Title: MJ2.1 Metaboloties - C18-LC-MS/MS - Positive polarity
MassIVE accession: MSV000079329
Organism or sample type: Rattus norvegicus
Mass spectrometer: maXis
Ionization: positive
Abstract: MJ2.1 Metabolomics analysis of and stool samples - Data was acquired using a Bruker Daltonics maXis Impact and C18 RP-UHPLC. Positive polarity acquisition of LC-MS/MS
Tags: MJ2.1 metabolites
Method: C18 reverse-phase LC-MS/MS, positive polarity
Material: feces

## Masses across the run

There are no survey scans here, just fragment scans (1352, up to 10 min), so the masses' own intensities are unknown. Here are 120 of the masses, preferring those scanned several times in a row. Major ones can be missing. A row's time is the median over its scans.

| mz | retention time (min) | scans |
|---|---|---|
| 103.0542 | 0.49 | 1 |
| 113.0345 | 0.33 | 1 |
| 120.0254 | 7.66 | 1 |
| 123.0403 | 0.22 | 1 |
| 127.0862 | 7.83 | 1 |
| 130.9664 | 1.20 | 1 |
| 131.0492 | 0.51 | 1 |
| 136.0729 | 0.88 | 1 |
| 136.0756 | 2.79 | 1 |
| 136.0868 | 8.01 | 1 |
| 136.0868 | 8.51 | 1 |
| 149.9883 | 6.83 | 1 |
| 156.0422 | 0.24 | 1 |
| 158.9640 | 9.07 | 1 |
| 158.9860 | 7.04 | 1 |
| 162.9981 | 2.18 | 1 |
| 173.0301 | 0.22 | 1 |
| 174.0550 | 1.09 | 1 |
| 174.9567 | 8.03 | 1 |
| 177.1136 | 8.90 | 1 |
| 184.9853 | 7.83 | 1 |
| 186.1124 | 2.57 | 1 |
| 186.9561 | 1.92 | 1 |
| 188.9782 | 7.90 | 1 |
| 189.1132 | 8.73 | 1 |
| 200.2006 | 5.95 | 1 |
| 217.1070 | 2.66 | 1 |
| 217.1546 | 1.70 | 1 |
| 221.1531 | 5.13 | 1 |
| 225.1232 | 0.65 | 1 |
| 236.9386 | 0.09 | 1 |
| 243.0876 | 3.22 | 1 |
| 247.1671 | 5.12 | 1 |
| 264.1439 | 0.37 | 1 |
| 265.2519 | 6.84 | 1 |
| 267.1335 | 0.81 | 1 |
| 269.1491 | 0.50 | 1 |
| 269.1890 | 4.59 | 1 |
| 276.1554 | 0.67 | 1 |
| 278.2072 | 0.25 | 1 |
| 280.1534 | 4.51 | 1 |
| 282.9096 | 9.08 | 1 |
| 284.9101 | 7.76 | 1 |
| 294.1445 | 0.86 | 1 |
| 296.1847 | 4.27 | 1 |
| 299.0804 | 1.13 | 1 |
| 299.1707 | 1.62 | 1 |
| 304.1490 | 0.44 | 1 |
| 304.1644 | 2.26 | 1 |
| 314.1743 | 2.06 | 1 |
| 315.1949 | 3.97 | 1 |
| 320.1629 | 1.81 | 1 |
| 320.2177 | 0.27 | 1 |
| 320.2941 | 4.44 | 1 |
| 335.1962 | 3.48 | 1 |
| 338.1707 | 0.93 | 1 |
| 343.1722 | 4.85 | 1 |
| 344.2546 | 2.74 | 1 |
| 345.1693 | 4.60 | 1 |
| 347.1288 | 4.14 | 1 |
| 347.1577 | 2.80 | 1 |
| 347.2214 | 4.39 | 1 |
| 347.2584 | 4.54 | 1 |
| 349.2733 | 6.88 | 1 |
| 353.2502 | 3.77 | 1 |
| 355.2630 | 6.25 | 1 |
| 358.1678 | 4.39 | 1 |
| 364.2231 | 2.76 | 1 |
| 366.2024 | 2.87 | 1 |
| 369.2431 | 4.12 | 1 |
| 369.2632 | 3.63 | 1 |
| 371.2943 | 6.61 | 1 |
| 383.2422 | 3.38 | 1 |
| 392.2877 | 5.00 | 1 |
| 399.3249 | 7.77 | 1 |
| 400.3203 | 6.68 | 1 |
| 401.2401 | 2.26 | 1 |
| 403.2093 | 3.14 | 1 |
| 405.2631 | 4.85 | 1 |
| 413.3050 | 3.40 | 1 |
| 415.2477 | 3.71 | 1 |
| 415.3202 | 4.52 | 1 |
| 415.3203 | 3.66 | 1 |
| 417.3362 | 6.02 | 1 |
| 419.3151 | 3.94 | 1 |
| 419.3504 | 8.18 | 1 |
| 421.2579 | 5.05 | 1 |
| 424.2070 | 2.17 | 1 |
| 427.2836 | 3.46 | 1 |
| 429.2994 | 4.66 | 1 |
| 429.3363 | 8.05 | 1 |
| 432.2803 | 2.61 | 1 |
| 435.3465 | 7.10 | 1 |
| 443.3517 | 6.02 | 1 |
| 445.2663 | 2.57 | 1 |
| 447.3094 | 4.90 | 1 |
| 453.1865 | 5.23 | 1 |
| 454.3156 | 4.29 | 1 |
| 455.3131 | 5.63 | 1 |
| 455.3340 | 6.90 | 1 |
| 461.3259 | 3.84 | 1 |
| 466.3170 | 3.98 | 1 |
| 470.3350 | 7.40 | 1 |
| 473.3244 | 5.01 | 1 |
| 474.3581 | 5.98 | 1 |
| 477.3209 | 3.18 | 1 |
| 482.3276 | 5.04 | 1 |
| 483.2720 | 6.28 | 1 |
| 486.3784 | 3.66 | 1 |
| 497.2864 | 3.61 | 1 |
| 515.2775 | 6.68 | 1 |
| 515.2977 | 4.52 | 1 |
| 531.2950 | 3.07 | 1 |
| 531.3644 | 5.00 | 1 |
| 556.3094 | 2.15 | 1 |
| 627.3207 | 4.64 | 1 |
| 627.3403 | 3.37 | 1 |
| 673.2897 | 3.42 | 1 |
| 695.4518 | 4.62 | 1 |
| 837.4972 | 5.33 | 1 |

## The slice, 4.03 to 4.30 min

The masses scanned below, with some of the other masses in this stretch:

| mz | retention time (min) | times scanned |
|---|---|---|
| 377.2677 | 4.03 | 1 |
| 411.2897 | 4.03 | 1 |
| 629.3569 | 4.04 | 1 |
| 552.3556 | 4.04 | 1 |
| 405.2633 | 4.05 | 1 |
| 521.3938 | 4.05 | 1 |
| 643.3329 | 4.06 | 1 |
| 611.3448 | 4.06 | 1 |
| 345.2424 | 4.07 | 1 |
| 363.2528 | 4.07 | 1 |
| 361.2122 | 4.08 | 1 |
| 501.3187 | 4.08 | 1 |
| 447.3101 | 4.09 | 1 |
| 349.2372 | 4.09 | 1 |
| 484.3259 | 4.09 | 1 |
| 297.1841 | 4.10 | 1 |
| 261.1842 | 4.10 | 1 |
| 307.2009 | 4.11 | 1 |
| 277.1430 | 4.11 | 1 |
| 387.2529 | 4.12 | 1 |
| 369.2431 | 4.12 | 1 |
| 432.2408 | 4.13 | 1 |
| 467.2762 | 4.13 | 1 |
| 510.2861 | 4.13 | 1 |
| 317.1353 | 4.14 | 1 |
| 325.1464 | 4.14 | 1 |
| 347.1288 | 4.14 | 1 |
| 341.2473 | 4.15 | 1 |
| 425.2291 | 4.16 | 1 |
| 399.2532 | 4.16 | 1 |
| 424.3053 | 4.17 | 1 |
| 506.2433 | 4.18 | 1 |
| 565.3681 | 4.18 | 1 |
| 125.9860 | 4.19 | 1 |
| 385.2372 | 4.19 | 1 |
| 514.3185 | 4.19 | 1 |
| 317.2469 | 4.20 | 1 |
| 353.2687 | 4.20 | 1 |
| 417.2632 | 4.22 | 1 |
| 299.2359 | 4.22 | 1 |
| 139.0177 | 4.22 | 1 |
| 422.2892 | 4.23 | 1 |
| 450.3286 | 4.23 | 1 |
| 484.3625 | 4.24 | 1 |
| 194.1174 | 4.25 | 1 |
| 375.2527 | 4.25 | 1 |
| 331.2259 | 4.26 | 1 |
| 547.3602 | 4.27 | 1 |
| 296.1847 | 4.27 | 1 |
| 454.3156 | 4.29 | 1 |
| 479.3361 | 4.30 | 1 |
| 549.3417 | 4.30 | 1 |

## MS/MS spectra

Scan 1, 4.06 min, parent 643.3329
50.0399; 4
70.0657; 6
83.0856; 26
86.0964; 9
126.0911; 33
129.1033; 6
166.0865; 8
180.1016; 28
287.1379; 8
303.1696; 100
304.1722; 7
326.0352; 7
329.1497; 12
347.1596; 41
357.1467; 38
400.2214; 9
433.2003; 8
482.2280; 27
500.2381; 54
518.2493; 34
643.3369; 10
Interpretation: Likely formula C33H46N4O9 ([M+H]+, ion C33H47N4O9+). (p = 0.79).
Assigned peaks:
643.3369 C33H47N4O9+ precursor
518.2493 C26H36N3O8+
500.2381 C26H34N3O7+
482.2280 C26H32N3O6+
433.2003 C27H29O5+
400.2214 C22H30N3O4+
347.1596 C18H23N2O5+
329.1497 C18H21N2O4+
303.1696 C17H23N2O3+
287.1379 C16H19N2O3+
180.1016 C10H14NO2+
166.0865 C9H12NO2+
126.0911 C7H12NO+
86.0964 C5H12N+
83.0856 C6H11+
70.0657 C4H8N+

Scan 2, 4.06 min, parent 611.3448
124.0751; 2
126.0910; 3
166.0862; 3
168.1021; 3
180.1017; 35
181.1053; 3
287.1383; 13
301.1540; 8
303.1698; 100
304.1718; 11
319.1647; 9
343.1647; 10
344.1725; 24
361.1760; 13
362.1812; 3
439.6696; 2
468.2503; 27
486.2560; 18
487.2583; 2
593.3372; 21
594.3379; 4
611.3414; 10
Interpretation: Likely formula C33H46N4O7 ([M+H]+, ion C33H47N4O7+). (p = 0.88).
Assigned peaks:
611.3414 C33H47N4O7+ precursor
468.2503 C26H34N3O5+
361.1760 C19H25N2O5+
344.1725 C19H24N2O4+•
343.1647 C19H23N2O4+
319.1647 C17H23N2O4+
303.1698 C17H23N2O3+
301.1540 C17H21N2O3+
287.1383 C16H19N2O3+
180.1017 C10H14NO2+

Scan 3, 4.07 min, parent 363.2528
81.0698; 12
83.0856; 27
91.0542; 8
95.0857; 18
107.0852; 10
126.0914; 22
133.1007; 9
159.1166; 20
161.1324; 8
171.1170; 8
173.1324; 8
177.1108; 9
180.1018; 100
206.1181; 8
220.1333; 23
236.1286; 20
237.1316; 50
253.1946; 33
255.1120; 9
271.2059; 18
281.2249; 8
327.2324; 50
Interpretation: The ion is C22H35O4+. Some main peaks are unassigned, so the spectrum may be mixed.

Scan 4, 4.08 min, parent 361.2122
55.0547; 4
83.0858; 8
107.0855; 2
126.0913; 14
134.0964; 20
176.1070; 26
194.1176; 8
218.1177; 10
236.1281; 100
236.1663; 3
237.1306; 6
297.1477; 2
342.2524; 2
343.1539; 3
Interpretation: Ion formula probably C20H29N2O4+. This scan alone may not settle the call. (p = 0.77).
Assigned peaks:
236.1281 C13H18NO3+
218.1177 C13H16NO2+
194.1176 C11H16NO2+
176.1070 C11H14NO+
134.0964 C9H12N+
126.0913 C7H12NO+
83.0858 C6H11+

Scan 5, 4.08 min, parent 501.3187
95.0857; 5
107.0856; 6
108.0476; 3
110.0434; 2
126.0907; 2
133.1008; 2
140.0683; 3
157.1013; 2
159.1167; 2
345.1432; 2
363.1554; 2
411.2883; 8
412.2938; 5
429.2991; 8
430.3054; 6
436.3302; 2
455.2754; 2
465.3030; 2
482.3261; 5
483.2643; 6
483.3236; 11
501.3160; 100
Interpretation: Ion formula probably C28H46NaO6+. This scan alone may not settle the call. (p = 0.74).
Assigned peaks:
501.3160 C28H46NaO6+ precursor
455.2754 C26H40NaO5+ (loss of C2H6O)
430.3054 C25H43NaO4+•
412.2938 C25H41NaO3+•
159.1167 C12H15+
157.1013 C12H13+
133.1008 C10H13+
107.0856 C8H11+
95.0857 C7H11+

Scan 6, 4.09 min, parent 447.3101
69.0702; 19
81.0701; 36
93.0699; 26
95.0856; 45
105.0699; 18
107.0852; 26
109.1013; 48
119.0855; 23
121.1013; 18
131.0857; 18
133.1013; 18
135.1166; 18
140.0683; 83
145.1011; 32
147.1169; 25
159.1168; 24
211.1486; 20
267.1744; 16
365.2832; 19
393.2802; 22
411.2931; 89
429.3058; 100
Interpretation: The ion is C27H43O5+. (p = 1.00). Likely class: Steroids and steroid derivatives.
Assigned peaks:
393.2802 C27H37O2+ (loss of 3 H2O)
365.2832 C26H37O+
211.1486 C16H19+
159.1168 C12H15+
147.1169 C11H15+
145.1011 C11H13+
135.1166 C10H15+
133.1013 C10H13+
131.0857 C10H11+
121.1013 C9H13+
119.0855 C9H11+
109.1013 C8H13+
107.0852 C8H11+
105.0699 C8H9+
95.0856 C7H11+
93.0699 C7H9+
81.0701 C6H9+
69.0702 C5H9+

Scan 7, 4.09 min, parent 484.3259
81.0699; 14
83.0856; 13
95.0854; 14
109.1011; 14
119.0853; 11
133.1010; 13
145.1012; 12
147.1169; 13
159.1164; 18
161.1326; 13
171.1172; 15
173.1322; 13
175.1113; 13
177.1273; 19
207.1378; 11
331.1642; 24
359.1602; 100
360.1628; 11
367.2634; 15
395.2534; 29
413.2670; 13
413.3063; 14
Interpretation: Ion formula probably C26H46NO7+. This ion alone may not settle the call. (p = 0.54).
Assigned peaks:
413.2670 C26H37O4+
367.2634 C25H35O2+
331.1642 C15H25NO7+•
207.1378 C13H19O2+
177.1273 C12H17O+
175.1113 C12H15O+
173.1322 C13H17+
171.1172 C13H15+
161.1326 C12H17+
159.1164 C12H15+
147.1169 C11H15+
145.1012 C11H13+
133.1010 C10H13+
119.0853 C9H11+
109.1011 C8H13+
95.0854 C7H11+
83.0856 C6H11+
81.0699 C6H9+

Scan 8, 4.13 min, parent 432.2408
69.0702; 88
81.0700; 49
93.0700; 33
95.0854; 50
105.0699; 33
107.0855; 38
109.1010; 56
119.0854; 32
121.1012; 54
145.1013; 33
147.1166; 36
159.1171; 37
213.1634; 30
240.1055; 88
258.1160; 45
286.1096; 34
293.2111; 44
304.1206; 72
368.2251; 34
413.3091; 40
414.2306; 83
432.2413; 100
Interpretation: Ion formula probably C21H38NO6S+. (p = 0.50).
Assigned peaks:
432.2413 C21H38NO6S+ precursor
414.2306 C21H36NO5S+ (loss of H2O)
368.2251 C20H34NO3S+ (loss of CH2O2 + H2O)
304.1206 C13H22NO5S+
293.2111 C18H29O3+
286.1096 C13H20NO4S+
258.1160 C12H20NO3S+
240.1055 C12H18NO2S+
213.1634 C16H21+
159.1171 C12H15+
147.1166 C11H15+
145.1013 C11H13+
121.1012 C9H13+
119.0854 C9H11+
109.1010 C8H13+
107.0855 C8H11+
105.0699 C8H9+
95.0854 C7H11+
93.0700 C7H9+
81.0700 C6H9+
69.0702 C5H9+

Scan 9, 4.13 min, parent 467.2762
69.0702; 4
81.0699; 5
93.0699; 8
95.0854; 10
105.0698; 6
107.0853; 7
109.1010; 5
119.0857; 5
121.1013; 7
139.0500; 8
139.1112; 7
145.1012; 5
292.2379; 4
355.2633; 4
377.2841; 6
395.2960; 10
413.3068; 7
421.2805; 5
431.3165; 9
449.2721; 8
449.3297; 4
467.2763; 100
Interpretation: Low-mass fragments fit 145.1012 C11H13+, 139.0500 C6H7N2O2+, 121.1013 C9H13+, 119.0857 C9H11+, 109.1010 C8H13+, 107.0853 C8H11+, 105.0698 C8H9+, 95.0854 C7H11+, 93.0699 C7H9+, 81.0699 C6H9+, 69.0702 C5H9+. Formula: undetermined. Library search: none.

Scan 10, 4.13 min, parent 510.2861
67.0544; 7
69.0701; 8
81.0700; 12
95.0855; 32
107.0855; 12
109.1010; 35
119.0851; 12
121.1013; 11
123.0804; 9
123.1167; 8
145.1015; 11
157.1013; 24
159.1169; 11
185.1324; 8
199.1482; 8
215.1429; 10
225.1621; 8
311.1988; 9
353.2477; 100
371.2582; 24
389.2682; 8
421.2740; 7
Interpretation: Low-mass fragments fit 159.1169 C12H15+, 157.1013 C12H13+, 145.1015 C11H13+, 123.1167 C9H15+, 121.1013 C9H13+, 119.0851 C9H11+, 109.1010 C8H13+, 107.0855 C8H11+, 95.0855 C7H11+, 81.0700 C6H9+, 69.0701 C5H9+, 67.0544 C5H7+. Candidate ion formulas, none certain: C30H40NO6+ 0.36. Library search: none.

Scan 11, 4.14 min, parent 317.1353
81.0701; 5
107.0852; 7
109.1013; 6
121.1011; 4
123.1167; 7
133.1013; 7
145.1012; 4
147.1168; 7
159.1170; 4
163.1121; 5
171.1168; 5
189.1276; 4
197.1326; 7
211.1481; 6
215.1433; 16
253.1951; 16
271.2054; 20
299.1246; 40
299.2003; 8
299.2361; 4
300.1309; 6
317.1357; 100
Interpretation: Likely formula C16H22O5 ([M+Na]+, ion C16H22NaO5+). (p = 0.77).
Assigned peaks:
317.1357 C16H22NaO5+ precursor
299.1246 C16H20NaO4+ (loss of H2O)
215.1433 C15H19O+
197.1326 C15H17+
189.1276 C13H17O+
171.1168 C13H15+
163.1121 C11H15O+
159.1170 C12H15+
147.1168 C11H15+
145.1012 C11H13+
133.1013 C10H13+
123.1167 C9H15+
121.1011 C9H13+
109.1013 C8H13+
107.0852 C8H11+
81.0701 C6H9+

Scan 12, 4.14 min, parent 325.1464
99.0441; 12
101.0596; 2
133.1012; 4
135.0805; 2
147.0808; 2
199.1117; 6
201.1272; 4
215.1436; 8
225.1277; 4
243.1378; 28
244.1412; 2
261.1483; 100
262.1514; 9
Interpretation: Candidate ion formulas, none certain: C17H25O4S+ 0.73. The first would be C17H24O4S as [M+H]+. If C17H25O4S+: peaks explained: 261.1483 C16H21O3+, 243.1378 C16H19O2+, 225.1277 C16H17O+, 215.1436 C15H19O+, 201.1272 C14H17O+, 199.1117 C14H15O+, 99.0441 C5H7O2+. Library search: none.

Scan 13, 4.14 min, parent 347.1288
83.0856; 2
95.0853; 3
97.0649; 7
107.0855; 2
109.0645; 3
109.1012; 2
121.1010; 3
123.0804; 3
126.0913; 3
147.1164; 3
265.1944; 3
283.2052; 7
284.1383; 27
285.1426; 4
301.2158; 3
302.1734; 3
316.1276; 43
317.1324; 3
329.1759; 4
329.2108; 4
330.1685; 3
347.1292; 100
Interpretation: Low-mass fragments fit 147.1164 C11H15+, 121.1010 C9H13+, 109.1012 C8H13+, 107.0855 C8H11+, 97.0649 C6H9O+, 95.0853 C7H11+, 83.0856 C6H11+. Formula: undetermined. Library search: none.

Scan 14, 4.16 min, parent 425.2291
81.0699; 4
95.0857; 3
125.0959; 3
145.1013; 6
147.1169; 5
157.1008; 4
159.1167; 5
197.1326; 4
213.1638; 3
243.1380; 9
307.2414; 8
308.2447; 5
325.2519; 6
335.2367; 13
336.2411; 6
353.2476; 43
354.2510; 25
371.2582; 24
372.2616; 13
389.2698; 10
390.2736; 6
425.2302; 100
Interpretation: [M+Na]+ of C24H34O5; a weak lead is Dehydrocholic acid, CC(CCC(=O)O)C1CCC2C3C(=O)CC4CC(=O)CCC4(C)C3CC(=O)C12C or something close to it. (p = 0.59).
Assigned peaks:
425.2302 C24H34NaO5+ precursor
243.1380 C16H19O2+
213.1638 C16H21+
197.1326 C15H17+
159.1167 C12H15+
157.1008 C12H13+
147.1169 C11H15+
145.1013 C11H13+
125.0959 C8H13O+
95.0857 C7H11+
81.0699 C6H9+
Chance of each structure for C24H34O5 [M+Na]+:
Dehydrocholic acid, CC(CCC(=O)O)C1CCC2C3C(=O)CC4CC(=O)CCC4(C)C3CC(=O)C12C: 0.11
Telocinobufagin, CC12CCC(O)CC1(O)CCC1C2CCC2(C)C(c3ccc(=O)oc3)CCC12O: 0.08
Gamabufotalin, CC12CCC(O)CC1CCC1C2C(O)CC2(C)C(c3ccc(=O)oc3)CCC12O: 0.08
12alpha-hydroxybufalin, CC12CCC(O)CC1CCC1C2CC(O)C2(C)C(c3ccc(=O)oc3)CCC12O: 0.06
Bufogenin B, CC12CCC(O)CC1CCC1C2CCC2(C)C(c3ccc(=O)oc3)C(O)CC12O: 0.05
other: 0.62

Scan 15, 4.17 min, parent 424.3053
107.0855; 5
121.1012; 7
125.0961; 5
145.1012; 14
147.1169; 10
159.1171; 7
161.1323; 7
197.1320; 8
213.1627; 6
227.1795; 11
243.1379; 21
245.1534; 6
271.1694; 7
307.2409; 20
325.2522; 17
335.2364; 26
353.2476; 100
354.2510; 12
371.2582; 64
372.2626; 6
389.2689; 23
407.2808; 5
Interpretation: Likely 3-alpha-7-beta-12-keto, CC(CCC(=O)O)C1CCC2C3C(O)CC4CC(O)CCC4(C)C3CC(=O)C12C or a close isomer (C24H38O5, [M+NH4]+). (p = 0.83). Likely class: Steroids and steroid derivatives.
Assigned peaks:
407.2808 C24H39O5+ (loss of NH3)
389.2689 C24H37O4+ (loss of H2O + NH3)
371.2582 C24H35O3+ (loss of 2 H2O + NH3)
353.2476 C24H33O2+
335.2364 C24H31O+
325.2522 C23H33O+
307.2409 C23H31+
227.1795 C17H23+
213.1627 C16H21+
197.1320 C15H17+
161.1323 C12H17+
159.1171 C12H15+
147.1169 C11H15+
145.1012 C11H13+
125.0961 C8H13O+
121.1012 C9H13+
107.0855 C8H11+
Chance of each structure for C24H38O5 [M+NH4]+:
3-alpha-7-beta-12-keto, CC(CCC(=O)O)C1CCC2C3C(O)CC4CC(O)CCC4(C)C3CC(=O)C12C: 0.32
CC(CCC(=O)O)C1CCC2C3C(=O)C(O)C4CC(O)CCC4(C)C3CCC12C: 0.05
3alpha,12beta-Dihydroxy-11-oxo-5beta-cholan-24-oic Acid, CC(CCC(=O)O)C1CCC2C3CCC4CC(O)CCC4(C)C3C(=O)C(O)C12C: 0.04
CC(CCC(=O)O)C1CCC2C3OC(=O)CC4CC(O)CCC4(C)C3CCC12C: 0.03
CC(CCC(=O)O)C1CC(=O)C2C3CCC4CC(O)CCC4(C)C3CC(O)C12C: 0.03
other: 0.53

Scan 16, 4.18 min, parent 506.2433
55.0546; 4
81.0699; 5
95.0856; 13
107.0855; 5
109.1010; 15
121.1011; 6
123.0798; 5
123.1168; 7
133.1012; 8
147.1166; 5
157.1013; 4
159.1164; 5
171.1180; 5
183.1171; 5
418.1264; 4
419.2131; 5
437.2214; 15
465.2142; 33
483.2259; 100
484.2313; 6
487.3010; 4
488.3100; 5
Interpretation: Low-mass fragments fit 159.1164 C12H15+, 133.1012 C10H13+, 123.1168 C9H15+, 121.1011 C9H13+, 109.1010 C8H13+, 107.0855 C8H11+, 95.0856 C7H11+, 81.0699 C6H9+. Formula: undetermined. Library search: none.

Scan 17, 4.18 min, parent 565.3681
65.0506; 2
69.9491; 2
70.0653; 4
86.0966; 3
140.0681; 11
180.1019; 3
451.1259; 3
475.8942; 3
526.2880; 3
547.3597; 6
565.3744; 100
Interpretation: Precursor loses H2O to 547.3597. Low-mass fragments fit 86.0966 C5H12N+, 70.0653 C4H8N+. Possible markers: 86.0966 (leucine or isoleucine immonium), 70.0653 (proline immonium). Formula: undetermined. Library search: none.

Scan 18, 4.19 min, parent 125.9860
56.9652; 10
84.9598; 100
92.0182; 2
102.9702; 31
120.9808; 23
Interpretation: Likely calcium adduct ion: CaC3H4NO2+. (p = 0.65)

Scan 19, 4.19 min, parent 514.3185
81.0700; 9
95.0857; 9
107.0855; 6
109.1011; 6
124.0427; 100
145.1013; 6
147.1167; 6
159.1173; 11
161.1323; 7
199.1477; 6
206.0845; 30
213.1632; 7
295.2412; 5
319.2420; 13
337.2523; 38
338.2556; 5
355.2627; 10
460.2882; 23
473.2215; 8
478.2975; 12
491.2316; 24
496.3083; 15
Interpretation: [M+H]+ of C27H47NO6S; a weak lead is CC(CCC(=O)NCCS(C)(=O)=O)C1CCC2C3C(O)CC4CC(O)CCC4(C)C3CC(O)C12C or something close to it. (p = 0.51). Likely class: Steroids and steroid derivatives.
Assigned peaks:
496.3083 C27H46NO5S+ (loss of H2O)
478.2975 C27H44NO4S+ (loss of 2 H2O)
460.2882 C27H42NO3S+ (loss of 3 H2O)
355.2627 C24H35O2+
337.2523 C24H33O+
319.2420 C24H31+
213.1632 C16H21+
206.0845 C8H16NO3S+
199.1477 C15H19+
161.1323 C12H17+
159.1173 C12H15+
147.1167 C11H15+
145.1013 C11H13+
124.0427 C3H10NO2S+
109.1011 C8H13+
107.0855 C8H11+
95.0857 C7H11+
81.0700 C6H9+
Chance of each structure for C27H47NO6S [M+H]+:
CC(CCC(=O)NCCS(C)(=O)=O)C1CCC2C3C(O)CC4CC(O)CCC4(C)C3CC(O)C12C: 0.25
CC(CCC(=O)NCCS(C)(=O)=O)C1CCC2C3C(O)C(O)C4CC(O)CCC4(C)C3CCC12C (in silico): 0.06
other: 0.69

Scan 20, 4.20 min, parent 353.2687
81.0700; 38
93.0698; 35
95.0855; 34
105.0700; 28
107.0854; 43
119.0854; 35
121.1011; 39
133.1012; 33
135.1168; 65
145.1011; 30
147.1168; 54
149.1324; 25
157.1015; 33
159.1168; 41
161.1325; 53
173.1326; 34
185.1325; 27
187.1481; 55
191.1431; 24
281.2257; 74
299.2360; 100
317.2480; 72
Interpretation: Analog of cholic acid (CC(CCC(=O)O)C1CCC2C3C(O)CC4CC(O)CCC4(C)C3CC(O)C12C); mass difference -56.0262, -C3H4O. Ion C21H37O4+, neutral C21H36O4. The formula is firmer than the structure.
Assigned peaks:
317.2480 C21H33O2+ (loss of 2 H2O)
299.2360 C21H31O+ (loss of 3 H2O)
281.2257 C21H29+
191.1431 C13H19O+
187.1481 C14H19+
185.1325 C14H17+
173.1326 C13H17+
161.1325 C12H17+
159.1168 C12H15+
157.1015 C12H13+
147.1168 C11H15+
145.1011 C11H13+
135.1168 C10H15+
133.1012 C10H13+
121.1011 C9H13+
119.0854 C9H11+
107.0854 C8H11+
105.0700 C8H9+
95.0855 C7H11+
93.0698 C7H9+

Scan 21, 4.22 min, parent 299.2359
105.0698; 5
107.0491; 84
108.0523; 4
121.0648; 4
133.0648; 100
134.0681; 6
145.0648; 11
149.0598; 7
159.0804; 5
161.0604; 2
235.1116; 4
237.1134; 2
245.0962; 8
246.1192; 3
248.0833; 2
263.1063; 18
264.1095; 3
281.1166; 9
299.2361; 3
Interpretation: Ion formula probably C21H31O+. This scan alone may not settle the call. (p = 0.81).
Assigned peaks:
299.2361 C21H31O+ precursor
159.0804 C11H11O+
145.0648 C10H9O+
133.0648 C9H9O+
121.0648 C8H9O+
107.0491 C7H7O+
105.0698 C8H9+
Chance of each structure:
5beta-pregnan-3,20-dione, CC(=O)C1CCC2C3CCC4CC(=O)CCC4(C)C3CCC12C as [M+H-H2O]+: 0.10
C=CC1CCC2(C)C(=CCC3C4CCC(=O)C4(C)CCC32)C1 as [M+H]+: 0.04
C=C1CC2C3CC=C4CC(C)CCC4(C)C3CCC2(C)C1=O as [M+H]+: 0.03
CC12CCC3C(CCC4CCCCC43C)C1C=CC2=CC=O as [M+H]+: 0.03
CC1=CC2=CCC3C(CCC4(C)C(C=O)CCC34)C2(C)CC1 as [M+H]+: 0.03
other: 0.77

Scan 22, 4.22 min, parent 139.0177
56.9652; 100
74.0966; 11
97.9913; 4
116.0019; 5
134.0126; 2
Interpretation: Likely inorganic or metal-containing ion. (p = 0.80)

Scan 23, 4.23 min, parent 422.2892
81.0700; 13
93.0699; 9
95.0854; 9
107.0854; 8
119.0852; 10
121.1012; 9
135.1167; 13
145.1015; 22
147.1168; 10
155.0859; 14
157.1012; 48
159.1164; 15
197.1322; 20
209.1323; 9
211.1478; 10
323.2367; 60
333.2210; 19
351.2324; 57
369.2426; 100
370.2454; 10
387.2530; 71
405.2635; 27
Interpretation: [M+NH4]+ of C24H36O5; a weak lead is 3a-7,12-diketo-cholanic-acid, CC(CCC(=O)O)C1CCC2C3C(=O)CC4CC(O)CCC4(C)C3CC(=O)C12C or something close to it. (p = 0.64).
Assigned peaks:
405.2635 C24H37O5+ (loss of NH3)
387.2530 C24H35O4+ (loss of H2O + NH3)
369.2426 C24H33O3+ (loss of 2 H2O + NH3)
351.2324 C24H31O2+
333.2210 C24H29O+
323.2367 C23H31O+
211.1478 C16H19+
209.1323 C16H17+
197.1322 C15H17+
159.1164 C12H15+
157.1012 C12H13+
155.0859 C12H11+
147.1168 C11H15+
145.1015 C11H13+
135.1167 C10H15+
121.1012 C9H13+
119.0852 C9H11+
107.0854 C8H11+
95.0854 C7H11+
93.0699 C7H9+
81.0700 C6H9+
Chance of each structure for C24H36O5 [M+NH4]+:
3a-7,12-diketo-cholanic-acid, CC(CCC(=O)O)C1CCC2C3C(=O)CC4CC(O)CCC4(C)C3CC(=O)C12C: 0.33
3alpha-Hydroxy-1,7-dioxo-5beta-cholan-24-oic Acid, CC(CCC(=O)O)C1CCC2C3C(=O)CC4CC(O)CC(=O)C4(C)C3CCC12C: 0.05
CC(CCC(=O)O)C1CCC2C3CC(=O)C4CC(=O)CCC4(C)C3CC(O)C12C: 0.03
other: 0.59

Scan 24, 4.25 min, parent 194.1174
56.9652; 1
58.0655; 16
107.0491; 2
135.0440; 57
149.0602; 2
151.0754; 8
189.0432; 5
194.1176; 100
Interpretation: Tentatively (4-carboxyphenyl)methyl-trimethylazanium, C[N+](C)(C)Cc1ccc(C(=O)O)cc1 (C11H16NO2, [M]+). (p = 0.56).
Assigned peaks:
194.1176 C11H16NO2+ precursor
151.0754 C9H11O2+ (loss of C2H5N)
135.0440 C8H7O2+ (loss of C3H9N)
58.0655 C3H8N+
Chance of each structure for C11H16NO2 [M]+:
(4-carboxyphenyl)methyl-trimethylazanium, C[N+](C)(C)Cc1ccc(C(=O)O)cc1: 0.56
(3-carboxyphenyl)methyl-trimethylazanium, C[N+](C)(C)Cc1cccc(C(=O)O)c1: 0.06
other: 0.38

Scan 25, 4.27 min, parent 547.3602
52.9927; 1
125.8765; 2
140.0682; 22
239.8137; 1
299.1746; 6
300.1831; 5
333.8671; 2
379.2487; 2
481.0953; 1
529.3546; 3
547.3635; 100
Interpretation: Ion formula probably C30H52NaO7+. This scan alone may not settle the call.

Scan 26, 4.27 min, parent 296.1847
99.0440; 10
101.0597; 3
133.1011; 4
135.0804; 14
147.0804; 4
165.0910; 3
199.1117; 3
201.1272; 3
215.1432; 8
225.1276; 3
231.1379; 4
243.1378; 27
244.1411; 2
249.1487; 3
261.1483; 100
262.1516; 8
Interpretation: Ion formula probably C16H26NO4+. (p = 0.52).
Assigned peaks:
261.1483 C16H21O3+ (loss of H2O + NH3)
243.1378 C16H19O2+ (loss of 2 H2O + NH3)
215.1432 C15H19O+
147.0804 C10H11O+
135.0804 C9H11O+
99.0440 C5H7O2+

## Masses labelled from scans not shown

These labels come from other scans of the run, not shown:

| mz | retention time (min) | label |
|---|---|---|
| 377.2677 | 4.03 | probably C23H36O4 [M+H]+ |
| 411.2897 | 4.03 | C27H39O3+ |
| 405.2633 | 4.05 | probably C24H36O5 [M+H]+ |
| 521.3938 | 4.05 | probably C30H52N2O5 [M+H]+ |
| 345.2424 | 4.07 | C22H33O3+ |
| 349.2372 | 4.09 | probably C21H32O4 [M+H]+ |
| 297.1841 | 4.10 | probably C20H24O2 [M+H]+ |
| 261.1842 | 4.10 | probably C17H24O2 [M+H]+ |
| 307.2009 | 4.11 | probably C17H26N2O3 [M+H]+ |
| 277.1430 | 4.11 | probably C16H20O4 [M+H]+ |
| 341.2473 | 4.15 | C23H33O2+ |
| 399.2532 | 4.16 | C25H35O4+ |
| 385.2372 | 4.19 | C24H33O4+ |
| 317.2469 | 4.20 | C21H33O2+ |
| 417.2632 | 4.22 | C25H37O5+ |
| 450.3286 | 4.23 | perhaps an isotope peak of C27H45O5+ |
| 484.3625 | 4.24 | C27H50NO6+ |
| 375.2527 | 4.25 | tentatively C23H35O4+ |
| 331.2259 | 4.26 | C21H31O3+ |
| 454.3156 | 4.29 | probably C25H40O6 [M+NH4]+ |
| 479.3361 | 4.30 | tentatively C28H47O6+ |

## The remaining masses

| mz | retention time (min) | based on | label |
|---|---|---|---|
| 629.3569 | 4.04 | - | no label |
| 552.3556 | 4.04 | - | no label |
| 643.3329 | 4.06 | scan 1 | probably C33H46N4O9 [M+H]+ |
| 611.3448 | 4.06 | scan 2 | probably C33H46N4O7 [M+H]+ |
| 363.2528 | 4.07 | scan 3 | probably C22H35O4+ (the spectrum may be mixed) |
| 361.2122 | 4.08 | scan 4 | tentatively C20H29N2O4+ |
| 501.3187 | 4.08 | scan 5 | tentatively C28H46NaO6+ |
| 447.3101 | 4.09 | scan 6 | C27H43O5+ |
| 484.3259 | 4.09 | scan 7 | tentatively C26H46NO7+ |
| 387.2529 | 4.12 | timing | probably [M+H-H2O]+ of the molecule that gives 405.2633 (C24H36O5) |
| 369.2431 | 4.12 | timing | probably [M+H-2H2O]+ of the molecule that gives 405.2633 (C24H36O5) |
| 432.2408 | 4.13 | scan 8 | tentatively C21H38NO6S+ |
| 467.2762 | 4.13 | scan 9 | no label |
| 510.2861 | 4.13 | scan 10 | no label |
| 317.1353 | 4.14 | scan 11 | probably C16H22O5 [M+Na]+ |
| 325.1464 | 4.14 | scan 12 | no label |
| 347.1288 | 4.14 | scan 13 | no label |
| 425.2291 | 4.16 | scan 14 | tentatively Dehydrocholic acid or an isomer, C24H34O5 [M+Na]+ |
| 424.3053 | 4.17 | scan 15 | likely 3-alpha-7-beta-12-keto or an isomer, C24H38O5 [M+NH4]+ |
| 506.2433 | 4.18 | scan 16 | no label |
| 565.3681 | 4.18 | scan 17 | no label |
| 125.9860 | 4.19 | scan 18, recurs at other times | probably a calcium adduct ion (perhaps background, or a peak's tail) |
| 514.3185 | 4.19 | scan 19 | tentatively CC(CCC(=O)NCCS(C)(=O)=O)C1CCC2C3C(O)CC4CC(O)CCC4(C)C3CC(O)C12C or an isomer, C27H47NO6S [M+H]+ |
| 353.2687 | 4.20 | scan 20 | C21H37O4+ |
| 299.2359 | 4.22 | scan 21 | tentatively C21H31O+ |
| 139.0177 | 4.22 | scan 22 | probably an inorganic or metal-containing ion |
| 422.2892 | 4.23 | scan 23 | tentatively 3a-7,12-diketo-cholanic-acid or an isomer, C24H36O5 [M+NH4]+ |
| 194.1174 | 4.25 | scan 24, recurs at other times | tentatively (4-carboxyphenyl)methyl-trimethylazanium, C11H16NO2 [M]+, usually a lab contaminant (perhaps background, or a peak's tail) |
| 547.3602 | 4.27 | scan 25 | tentatively C30H52NaO7+ |
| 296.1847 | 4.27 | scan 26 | tentatively C16H26NO4+ |
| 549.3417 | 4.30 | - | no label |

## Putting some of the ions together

- At 4.05 min, 3 masses probably come from one molecule, C24H36O5: 405.2633 [M+H]+, 387.2529 [M+H-H2O]+ and 369.2431 [M+H-2H2O]+.